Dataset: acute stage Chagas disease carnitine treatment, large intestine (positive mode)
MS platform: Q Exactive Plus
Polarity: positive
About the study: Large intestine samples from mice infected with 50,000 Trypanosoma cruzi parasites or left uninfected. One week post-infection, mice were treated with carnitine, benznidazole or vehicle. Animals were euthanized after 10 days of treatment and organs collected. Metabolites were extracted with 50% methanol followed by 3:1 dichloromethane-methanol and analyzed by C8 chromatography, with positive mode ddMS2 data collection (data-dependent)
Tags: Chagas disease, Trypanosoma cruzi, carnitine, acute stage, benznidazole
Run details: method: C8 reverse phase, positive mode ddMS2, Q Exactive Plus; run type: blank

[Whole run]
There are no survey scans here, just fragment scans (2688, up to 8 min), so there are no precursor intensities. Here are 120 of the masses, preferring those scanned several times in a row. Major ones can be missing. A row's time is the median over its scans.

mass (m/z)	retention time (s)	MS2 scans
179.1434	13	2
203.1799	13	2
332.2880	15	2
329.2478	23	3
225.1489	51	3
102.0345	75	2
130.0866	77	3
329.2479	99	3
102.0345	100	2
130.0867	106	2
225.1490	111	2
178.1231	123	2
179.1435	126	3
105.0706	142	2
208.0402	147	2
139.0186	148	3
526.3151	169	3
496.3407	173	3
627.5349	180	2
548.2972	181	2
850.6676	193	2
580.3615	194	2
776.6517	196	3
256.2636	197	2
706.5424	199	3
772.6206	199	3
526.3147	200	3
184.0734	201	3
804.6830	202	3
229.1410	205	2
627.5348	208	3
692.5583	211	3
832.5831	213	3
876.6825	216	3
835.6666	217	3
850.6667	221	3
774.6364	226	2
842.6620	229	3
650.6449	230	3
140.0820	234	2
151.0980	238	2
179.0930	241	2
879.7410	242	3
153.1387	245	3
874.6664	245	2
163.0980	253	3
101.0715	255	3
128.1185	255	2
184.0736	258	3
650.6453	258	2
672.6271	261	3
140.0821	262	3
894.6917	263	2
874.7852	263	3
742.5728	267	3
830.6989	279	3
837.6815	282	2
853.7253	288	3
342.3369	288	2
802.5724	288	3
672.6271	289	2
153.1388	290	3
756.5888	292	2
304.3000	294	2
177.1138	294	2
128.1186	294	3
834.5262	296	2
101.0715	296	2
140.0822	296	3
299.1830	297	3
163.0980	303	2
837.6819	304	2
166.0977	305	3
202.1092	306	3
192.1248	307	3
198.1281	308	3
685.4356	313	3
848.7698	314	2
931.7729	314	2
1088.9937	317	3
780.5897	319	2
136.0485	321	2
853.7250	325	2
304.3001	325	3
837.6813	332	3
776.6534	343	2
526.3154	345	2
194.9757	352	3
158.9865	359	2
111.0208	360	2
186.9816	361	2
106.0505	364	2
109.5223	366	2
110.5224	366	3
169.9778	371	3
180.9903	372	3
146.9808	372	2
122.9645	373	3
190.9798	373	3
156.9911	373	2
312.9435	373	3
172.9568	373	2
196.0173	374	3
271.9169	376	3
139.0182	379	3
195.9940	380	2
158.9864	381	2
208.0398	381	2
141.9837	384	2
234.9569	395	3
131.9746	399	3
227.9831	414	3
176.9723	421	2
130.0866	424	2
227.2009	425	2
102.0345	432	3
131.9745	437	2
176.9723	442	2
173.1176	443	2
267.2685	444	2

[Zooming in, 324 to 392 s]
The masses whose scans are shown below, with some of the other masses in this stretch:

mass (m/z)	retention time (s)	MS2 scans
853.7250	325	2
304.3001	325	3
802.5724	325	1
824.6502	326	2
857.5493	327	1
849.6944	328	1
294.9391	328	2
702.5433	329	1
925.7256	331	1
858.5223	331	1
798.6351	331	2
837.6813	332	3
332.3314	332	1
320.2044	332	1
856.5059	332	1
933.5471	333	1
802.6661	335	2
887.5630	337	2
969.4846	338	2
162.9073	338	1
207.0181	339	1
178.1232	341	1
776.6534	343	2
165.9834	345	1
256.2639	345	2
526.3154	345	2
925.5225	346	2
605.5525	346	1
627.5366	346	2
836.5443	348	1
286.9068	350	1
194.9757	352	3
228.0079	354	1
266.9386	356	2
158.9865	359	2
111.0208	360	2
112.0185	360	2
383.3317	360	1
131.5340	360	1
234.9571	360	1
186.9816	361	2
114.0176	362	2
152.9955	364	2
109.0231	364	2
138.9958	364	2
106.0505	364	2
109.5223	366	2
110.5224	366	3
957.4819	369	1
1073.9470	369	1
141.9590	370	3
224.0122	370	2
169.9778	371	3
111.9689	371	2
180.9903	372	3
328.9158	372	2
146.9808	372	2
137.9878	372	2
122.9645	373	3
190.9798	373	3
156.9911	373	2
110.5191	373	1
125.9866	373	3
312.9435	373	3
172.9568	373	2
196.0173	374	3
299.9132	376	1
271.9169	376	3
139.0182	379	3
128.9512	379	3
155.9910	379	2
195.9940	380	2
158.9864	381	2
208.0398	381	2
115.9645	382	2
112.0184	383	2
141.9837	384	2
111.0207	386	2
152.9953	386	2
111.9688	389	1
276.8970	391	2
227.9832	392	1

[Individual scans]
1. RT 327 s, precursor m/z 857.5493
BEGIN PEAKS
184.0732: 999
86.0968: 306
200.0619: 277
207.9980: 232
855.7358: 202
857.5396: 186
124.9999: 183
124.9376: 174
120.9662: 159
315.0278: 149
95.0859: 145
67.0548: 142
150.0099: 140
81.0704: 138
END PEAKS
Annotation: By mass alone: 95.0859 C7H11+, 86.0968 C5H12N+, 81.0704 C6H9+, 67.0548 C5H7+. Formula: undetermined. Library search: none.

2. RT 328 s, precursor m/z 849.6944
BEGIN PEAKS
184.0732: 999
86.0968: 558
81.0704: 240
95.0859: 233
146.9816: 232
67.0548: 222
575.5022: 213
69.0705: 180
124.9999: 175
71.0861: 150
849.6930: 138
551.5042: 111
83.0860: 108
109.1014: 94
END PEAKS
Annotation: By mass alone: 109.1014 C8H13+, 95.0859 C7H11+, 86.0968 C5H12N+, 83.0860 C6H11+, 81.0704 C6H9+, 71.0861 C5H11+, 69.0705 C5H9+, 67.0548 C5H7+. Formula: undetermined. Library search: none.

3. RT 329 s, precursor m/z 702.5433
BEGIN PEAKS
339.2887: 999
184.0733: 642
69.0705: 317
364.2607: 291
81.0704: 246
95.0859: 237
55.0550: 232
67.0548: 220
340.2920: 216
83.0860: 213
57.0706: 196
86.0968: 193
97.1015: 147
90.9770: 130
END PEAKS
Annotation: Ion formula C39H77NO7P+; adduct and structure open. Class: Glycerophospholipids.
Peaks:
55.0550: C4H7+
57.0706: C4H9+
67.0548: C5H7+
69.0705: C5H9+
81.0704: C6H9+
83.0860: C6H11+
86.0968: C5H12N+
95.0859: C7H11+
97.1015: C7H13+
184.0733: C5H15NO4P+
364.2607: C22H36O4+•

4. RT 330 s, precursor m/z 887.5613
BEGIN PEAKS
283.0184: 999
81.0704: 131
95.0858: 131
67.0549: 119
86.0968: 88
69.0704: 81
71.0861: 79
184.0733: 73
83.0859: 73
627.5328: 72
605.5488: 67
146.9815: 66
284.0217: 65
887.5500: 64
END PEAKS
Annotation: Tentative composition C45H85NaO13P+.

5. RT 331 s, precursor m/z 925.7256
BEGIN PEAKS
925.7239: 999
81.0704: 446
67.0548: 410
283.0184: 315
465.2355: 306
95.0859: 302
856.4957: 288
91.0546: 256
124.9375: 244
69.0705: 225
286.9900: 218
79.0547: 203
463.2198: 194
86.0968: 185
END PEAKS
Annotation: By mass alone: 95.0859 C7H11+, 91.0546 C7H7+, 86.0968 C5H12N+, 81.0704 C6H9+, 79.0547 C6H7+, 69.0705 C5H9+, 67.0548 C5H7+. Formula: undetermined. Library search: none.

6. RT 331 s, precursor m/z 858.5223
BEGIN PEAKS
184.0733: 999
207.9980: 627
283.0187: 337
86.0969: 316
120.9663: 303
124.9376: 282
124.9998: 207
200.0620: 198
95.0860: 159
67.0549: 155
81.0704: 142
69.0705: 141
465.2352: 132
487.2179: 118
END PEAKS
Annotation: By mass alone: 95.0860 C7H11+, 86.0969 C5H12N+, 81.0704 C6H9+, 69.0705 C5H9+, 67.0549 C5H7+. Formula: undetermined. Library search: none.

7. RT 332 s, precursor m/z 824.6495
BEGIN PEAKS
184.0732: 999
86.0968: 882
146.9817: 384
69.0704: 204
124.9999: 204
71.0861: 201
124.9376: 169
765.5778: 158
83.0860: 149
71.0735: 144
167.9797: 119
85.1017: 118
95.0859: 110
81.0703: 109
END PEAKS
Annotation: Likely formula C48H90NO7P ([M+H]+, ion C48H91NO7P+). Class: Glycerophospholipids.
Peaks:
69.0704: C5H9+
71.0861: C5H11+
81.0703: C6H9+
83.0860: C6H11+
85.1017: C6H13+
86.0968: C5H12N+
95.0859: C7H11+
124.9999: C2H6O4P+
184.0732: C5H15NO4P+

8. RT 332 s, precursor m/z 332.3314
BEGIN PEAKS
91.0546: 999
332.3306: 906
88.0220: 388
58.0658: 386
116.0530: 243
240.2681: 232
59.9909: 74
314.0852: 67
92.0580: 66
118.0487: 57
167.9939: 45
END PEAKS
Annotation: Likely Benzyl-dimethyl-tetradecylammonium, CCCCCCCCCCCCCC[N+](C)(C)Cc1ccccc1 or a close isomer (C23H42N, [M]+).
Peaks:
58.0658: C3H8N+
91.0546: C7H7+
332.3306: C23H42N+ precursor

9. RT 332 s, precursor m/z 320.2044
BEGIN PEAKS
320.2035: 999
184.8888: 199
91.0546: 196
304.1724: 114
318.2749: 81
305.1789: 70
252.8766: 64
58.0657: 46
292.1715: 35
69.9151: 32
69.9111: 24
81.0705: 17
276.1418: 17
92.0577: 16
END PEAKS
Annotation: By mass alone: 91.0546 C7H7+, 81.0705 C6H9+, 58.0657 C3H8N+. Formula: undetermined. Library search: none.

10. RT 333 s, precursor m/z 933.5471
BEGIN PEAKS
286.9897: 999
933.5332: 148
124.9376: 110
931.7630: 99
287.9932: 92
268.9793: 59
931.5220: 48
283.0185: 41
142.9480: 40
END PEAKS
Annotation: Likely the lipid PI 40:6 (C49H83O13P, [M+Na]+). This scan alone may not settle the call.

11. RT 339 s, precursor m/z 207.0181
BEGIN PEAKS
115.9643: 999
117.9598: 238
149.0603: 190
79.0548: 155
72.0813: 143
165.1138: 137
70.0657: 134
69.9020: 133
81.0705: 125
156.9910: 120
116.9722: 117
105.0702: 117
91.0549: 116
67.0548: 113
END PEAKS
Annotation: Reads as inorganic or metal-containing ion. This scan alone may not settle the call.

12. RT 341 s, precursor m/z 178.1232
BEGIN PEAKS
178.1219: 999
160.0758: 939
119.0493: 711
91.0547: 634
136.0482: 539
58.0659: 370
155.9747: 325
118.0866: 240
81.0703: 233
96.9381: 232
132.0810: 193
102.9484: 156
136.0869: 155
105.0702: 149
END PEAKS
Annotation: Tentative composition C11H16NO+.

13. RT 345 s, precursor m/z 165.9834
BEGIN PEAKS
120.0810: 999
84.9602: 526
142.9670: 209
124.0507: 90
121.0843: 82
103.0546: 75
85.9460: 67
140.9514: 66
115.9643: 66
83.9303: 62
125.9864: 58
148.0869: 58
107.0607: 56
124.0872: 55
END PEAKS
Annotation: Formula: undetermined. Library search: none.

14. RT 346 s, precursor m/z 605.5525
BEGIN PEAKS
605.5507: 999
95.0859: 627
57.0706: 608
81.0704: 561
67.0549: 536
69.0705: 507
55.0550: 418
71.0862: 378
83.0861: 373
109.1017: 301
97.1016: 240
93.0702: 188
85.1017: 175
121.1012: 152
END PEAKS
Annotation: By mass alone: 121.1012 C9H13+, 109.1017 C8H13+, 97.1016 C7H13+, 95.0859 C7H11+, 93.0702 C7H9+, 85.1017 C6H13+, 83.0861 C6H11+, 81.0704 C6H9+, 71.0862 C5H11+, 69.0705 C5H9+, 67.0549 C5H7+. Formula: undetermined. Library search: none.

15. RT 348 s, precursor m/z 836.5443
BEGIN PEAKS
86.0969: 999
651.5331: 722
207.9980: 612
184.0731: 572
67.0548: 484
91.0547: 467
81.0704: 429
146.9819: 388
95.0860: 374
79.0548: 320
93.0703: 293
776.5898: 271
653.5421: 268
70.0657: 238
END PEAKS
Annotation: A weak lead: PS 40:6, C46H78NO10P, [M+H]+.
Peaks:
67.0548: C5H7+
70.0657: C4H8N+
79.0548: C6H7+
81.0704: C6H9+
86.0969: C5H12N+
91.0547: C7H7+
93.0703: C7H9+
95.0860: C7H11+
184.0731: C5H15NO4P+

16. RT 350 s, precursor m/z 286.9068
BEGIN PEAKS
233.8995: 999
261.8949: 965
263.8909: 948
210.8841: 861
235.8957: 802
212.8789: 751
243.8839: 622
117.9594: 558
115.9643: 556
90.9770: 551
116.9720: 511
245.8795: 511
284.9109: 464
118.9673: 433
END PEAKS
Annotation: Reads as inorganic or metal-containing ion.

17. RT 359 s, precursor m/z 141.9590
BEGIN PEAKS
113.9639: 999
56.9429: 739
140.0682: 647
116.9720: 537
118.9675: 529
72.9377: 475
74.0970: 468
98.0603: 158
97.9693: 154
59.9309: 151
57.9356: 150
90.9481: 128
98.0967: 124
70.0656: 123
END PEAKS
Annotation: Reads as inorganic or metal-containing ion.

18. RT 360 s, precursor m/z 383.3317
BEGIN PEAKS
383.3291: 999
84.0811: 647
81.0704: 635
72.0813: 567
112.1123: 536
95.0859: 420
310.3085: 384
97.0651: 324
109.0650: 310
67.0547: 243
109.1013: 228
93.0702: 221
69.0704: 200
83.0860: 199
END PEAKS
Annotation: By mass alone: 112.1123 C7H14N+, 109.1013 C8H13+, 109.0650 C7H9O+, 97.0651 C6H9O+, 95.0859 C7H11+, 93.0702 C7H9+, 84.0811 C5H10N+, 83.0860 C6H11+, 81.0704 C6H9+, 72.0813 C4H10N+, 69.0704 C5H9+, 67.0547 C5H7+. Formula: undetermined. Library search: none.

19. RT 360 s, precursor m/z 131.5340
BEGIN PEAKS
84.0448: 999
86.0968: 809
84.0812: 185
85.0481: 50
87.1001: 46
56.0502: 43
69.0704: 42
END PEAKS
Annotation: Formula: undetermined. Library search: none.

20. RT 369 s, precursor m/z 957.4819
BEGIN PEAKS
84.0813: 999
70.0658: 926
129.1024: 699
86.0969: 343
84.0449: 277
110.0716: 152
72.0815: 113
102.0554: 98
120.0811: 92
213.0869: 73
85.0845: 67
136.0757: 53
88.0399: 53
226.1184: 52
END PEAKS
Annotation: By mass alone: 136.0757 C8H10NO+, 129.1024 C6H13N2O+, 120.0811 C8H10N+, 110.0716 C5H8N3+, 102.0554 C4H8NO2+, 88.0399 C3H6NO2+, 86.0969 C5H12N+, 84.0813 C5H10N+, 84.0449 C4H6NO+, 72.0815 C4H10N+, 70.0658 C4H8N+. Formula: undetermined. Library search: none.

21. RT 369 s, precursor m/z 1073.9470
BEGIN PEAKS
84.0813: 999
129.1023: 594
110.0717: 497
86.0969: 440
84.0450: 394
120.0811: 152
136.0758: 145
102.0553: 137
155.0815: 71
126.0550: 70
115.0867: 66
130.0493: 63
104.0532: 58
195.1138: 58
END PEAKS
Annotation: By mass alone: 155.0815 C7H11N2O2+, 136.0758 C8H10NO+, 129.1023 C6H13N2O+, 126.0550 C6H8NO2+, 120.0811 C8H10N+, 115.0867 C5H11N2O+, 110.0717 C5H8N3+, 102.0553 C4H8NO2+, 86.0969 C5H12N+, 84.0813 C5H10N+, 84.0450 C4H6NO+. Formula: undetermined. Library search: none.

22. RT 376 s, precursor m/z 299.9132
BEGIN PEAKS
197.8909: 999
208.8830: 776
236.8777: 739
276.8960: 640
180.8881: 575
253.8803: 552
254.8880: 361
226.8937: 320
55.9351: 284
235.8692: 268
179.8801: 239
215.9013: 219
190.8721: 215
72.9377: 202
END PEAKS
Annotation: Reads as inorganic or metal-containing ion.

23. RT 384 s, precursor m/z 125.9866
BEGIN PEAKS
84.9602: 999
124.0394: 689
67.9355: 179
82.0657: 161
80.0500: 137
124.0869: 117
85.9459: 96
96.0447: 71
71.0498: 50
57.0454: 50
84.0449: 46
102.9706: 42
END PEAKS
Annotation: Formula: undetermined. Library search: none.

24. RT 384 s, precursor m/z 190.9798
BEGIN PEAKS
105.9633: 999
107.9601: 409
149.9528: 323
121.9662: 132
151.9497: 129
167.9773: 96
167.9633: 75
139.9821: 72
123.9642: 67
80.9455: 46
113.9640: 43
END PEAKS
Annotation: Reads as inorganic or metal-containing ion.

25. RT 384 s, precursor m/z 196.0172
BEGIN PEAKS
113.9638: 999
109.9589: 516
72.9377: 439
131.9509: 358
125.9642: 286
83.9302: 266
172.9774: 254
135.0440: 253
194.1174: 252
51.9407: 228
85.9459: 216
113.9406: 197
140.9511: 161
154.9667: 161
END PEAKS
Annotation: Reads as inorganic or metal-containing ion.

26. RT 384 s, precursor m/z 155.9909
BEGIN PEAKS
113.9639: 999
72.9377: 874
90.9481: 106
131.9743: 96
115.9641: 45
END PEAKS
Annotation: Reads as inorganic or metal-containing ion.

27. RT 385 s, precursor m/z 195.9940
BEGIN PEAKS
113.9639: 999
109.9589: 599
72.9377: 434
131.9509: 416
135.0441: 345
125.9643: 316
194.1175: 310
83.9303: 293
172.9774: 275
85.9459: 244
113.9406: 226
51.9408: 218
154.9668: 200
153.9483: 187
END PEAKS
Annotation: Reads as inorganic or metal-containing ion.

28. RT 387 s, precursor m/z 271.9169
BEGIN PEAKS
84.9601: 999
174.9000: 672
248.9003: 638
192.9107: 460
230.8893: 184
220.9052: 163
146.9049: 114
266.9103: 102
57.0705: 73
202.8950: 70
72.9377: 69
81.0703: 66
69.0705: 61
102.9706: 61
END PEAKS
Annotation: Reads as inorganic or metal-containing ion.

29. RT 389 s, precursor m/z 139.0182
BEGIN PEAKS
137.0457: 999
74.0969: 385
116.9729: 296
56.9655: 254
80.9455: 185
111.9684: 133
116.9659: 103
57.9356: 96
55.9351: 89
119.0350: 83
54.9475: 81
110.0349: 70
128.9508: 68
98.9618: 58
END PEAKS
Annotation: Reads as inorganic or metal-containing ion. This scan alone may not settle the call.

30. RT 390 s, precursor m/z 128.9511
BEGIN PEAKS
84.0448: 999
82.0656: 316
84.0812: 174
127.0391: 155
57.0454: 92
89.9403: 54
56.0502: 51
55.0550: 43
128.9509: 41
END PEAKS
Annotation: Formula: undetermined. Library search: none.

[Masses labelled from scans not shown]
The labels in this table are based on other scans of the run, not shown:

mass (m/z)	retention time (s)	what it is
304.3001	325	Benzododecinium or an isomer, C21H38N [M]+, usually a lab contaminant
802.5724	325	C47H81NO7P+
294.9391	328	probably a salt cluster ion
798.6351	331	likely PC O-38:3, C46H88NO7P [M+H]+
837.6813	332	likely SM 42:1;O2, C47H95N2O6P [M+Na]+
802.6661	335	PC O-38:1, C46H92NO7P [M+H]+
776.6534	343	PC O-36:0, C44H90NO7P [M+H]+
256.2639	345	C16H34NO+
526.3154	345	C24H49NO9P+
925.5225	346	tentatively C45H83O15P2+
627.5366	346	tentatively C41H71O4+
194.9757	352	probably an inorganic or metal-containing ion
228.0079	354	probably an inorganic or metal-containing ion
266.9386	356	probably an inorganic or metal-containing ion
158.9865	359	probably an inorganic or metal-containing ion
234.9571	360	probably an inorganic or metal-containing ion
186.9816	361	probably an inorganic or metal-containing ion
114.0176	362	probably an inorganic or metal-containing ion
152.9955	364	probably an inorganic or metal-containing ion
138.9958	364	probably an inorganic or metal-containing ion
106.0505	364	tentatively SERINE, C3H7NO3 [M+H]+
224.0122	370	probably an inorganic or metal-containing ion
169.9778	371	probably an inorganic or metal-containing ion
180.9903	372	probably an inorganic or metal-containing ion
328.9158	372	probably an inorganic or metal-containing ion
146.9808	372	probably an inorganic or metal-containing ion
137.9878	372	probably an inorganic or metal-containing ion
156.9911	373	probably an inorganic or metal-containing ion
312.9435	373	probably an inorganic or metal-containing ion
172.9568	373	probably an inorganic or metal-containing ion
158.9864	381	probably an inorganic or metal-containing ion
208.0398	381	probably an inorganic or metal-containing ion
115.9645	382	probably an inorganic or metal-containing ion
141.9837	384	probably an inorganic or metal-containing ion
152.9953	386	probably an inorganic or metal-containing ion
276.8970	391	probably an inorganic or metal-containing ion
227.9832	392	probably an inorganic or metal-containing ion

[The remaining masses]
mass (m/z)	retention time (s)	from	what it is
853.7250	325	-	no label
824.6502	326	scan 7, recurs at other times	probably C48H90NO7P [M+H]+ (perhaps background, or a peak's tail)
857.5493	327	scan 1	no label
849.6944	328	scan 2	no label
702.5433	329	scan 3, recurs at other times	C39H77NO7P+ (perhaps background, or a peak's tail)
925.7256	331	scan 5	no label
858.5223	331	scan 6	no label
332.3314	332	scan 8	likely Benzyl-dimethyl-tetradecylammonium or an isomer, C23H42N [M]+, usually a lab contaminant
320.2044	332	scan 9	no label
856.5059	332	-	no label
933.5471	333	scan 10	likely PI 40:6, C49H83O13P [M+Na]+
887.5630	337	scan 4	tentatively C45H85NaO13P+
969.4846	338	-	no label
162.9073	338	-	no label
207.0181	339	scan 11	probably an inorganic or metal-containing ion
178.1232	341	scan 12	tentatively C11H16NO+
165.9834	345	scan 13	no label
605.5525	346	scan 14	no label
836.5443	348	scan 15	tentatively PS 40:6, C46H78NO10P [M+H]+
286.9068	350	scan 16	probably an inorganic or metal-containing ion
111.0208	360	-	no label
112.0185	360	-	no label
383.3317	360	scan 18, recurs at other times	no label (perhaps background, or a peak's tail)
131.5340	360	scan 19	no label
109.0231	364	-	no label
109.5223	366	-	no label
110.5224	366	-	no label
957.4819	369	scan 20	no label
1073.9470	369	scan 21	no label
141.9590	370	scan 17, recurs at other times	probably an inorganic or metal-containing ion (perhaps background, or a peak's tail)
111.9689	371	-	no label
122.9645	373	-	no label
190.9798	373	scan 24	probably an inorganic or metal-containing ion
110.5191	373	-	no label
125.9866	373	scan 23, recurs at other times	no label (perhaps background, or a peak's tail)
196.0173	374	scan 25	probably an inorganic or metal-containing ion
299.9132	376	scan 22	probably an inorganic or metal-containing ion
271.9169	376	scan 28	probably an inorganic or metal-containing ion
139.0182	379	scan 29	probably an inorganic or metal-containing ion
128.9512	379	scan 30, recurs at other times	no label (perhaps background, or a peak's tail)
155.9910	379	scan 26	probably an inorganic or metal-containing ion
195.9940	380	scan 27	probably an inorganic or metal-containing ion
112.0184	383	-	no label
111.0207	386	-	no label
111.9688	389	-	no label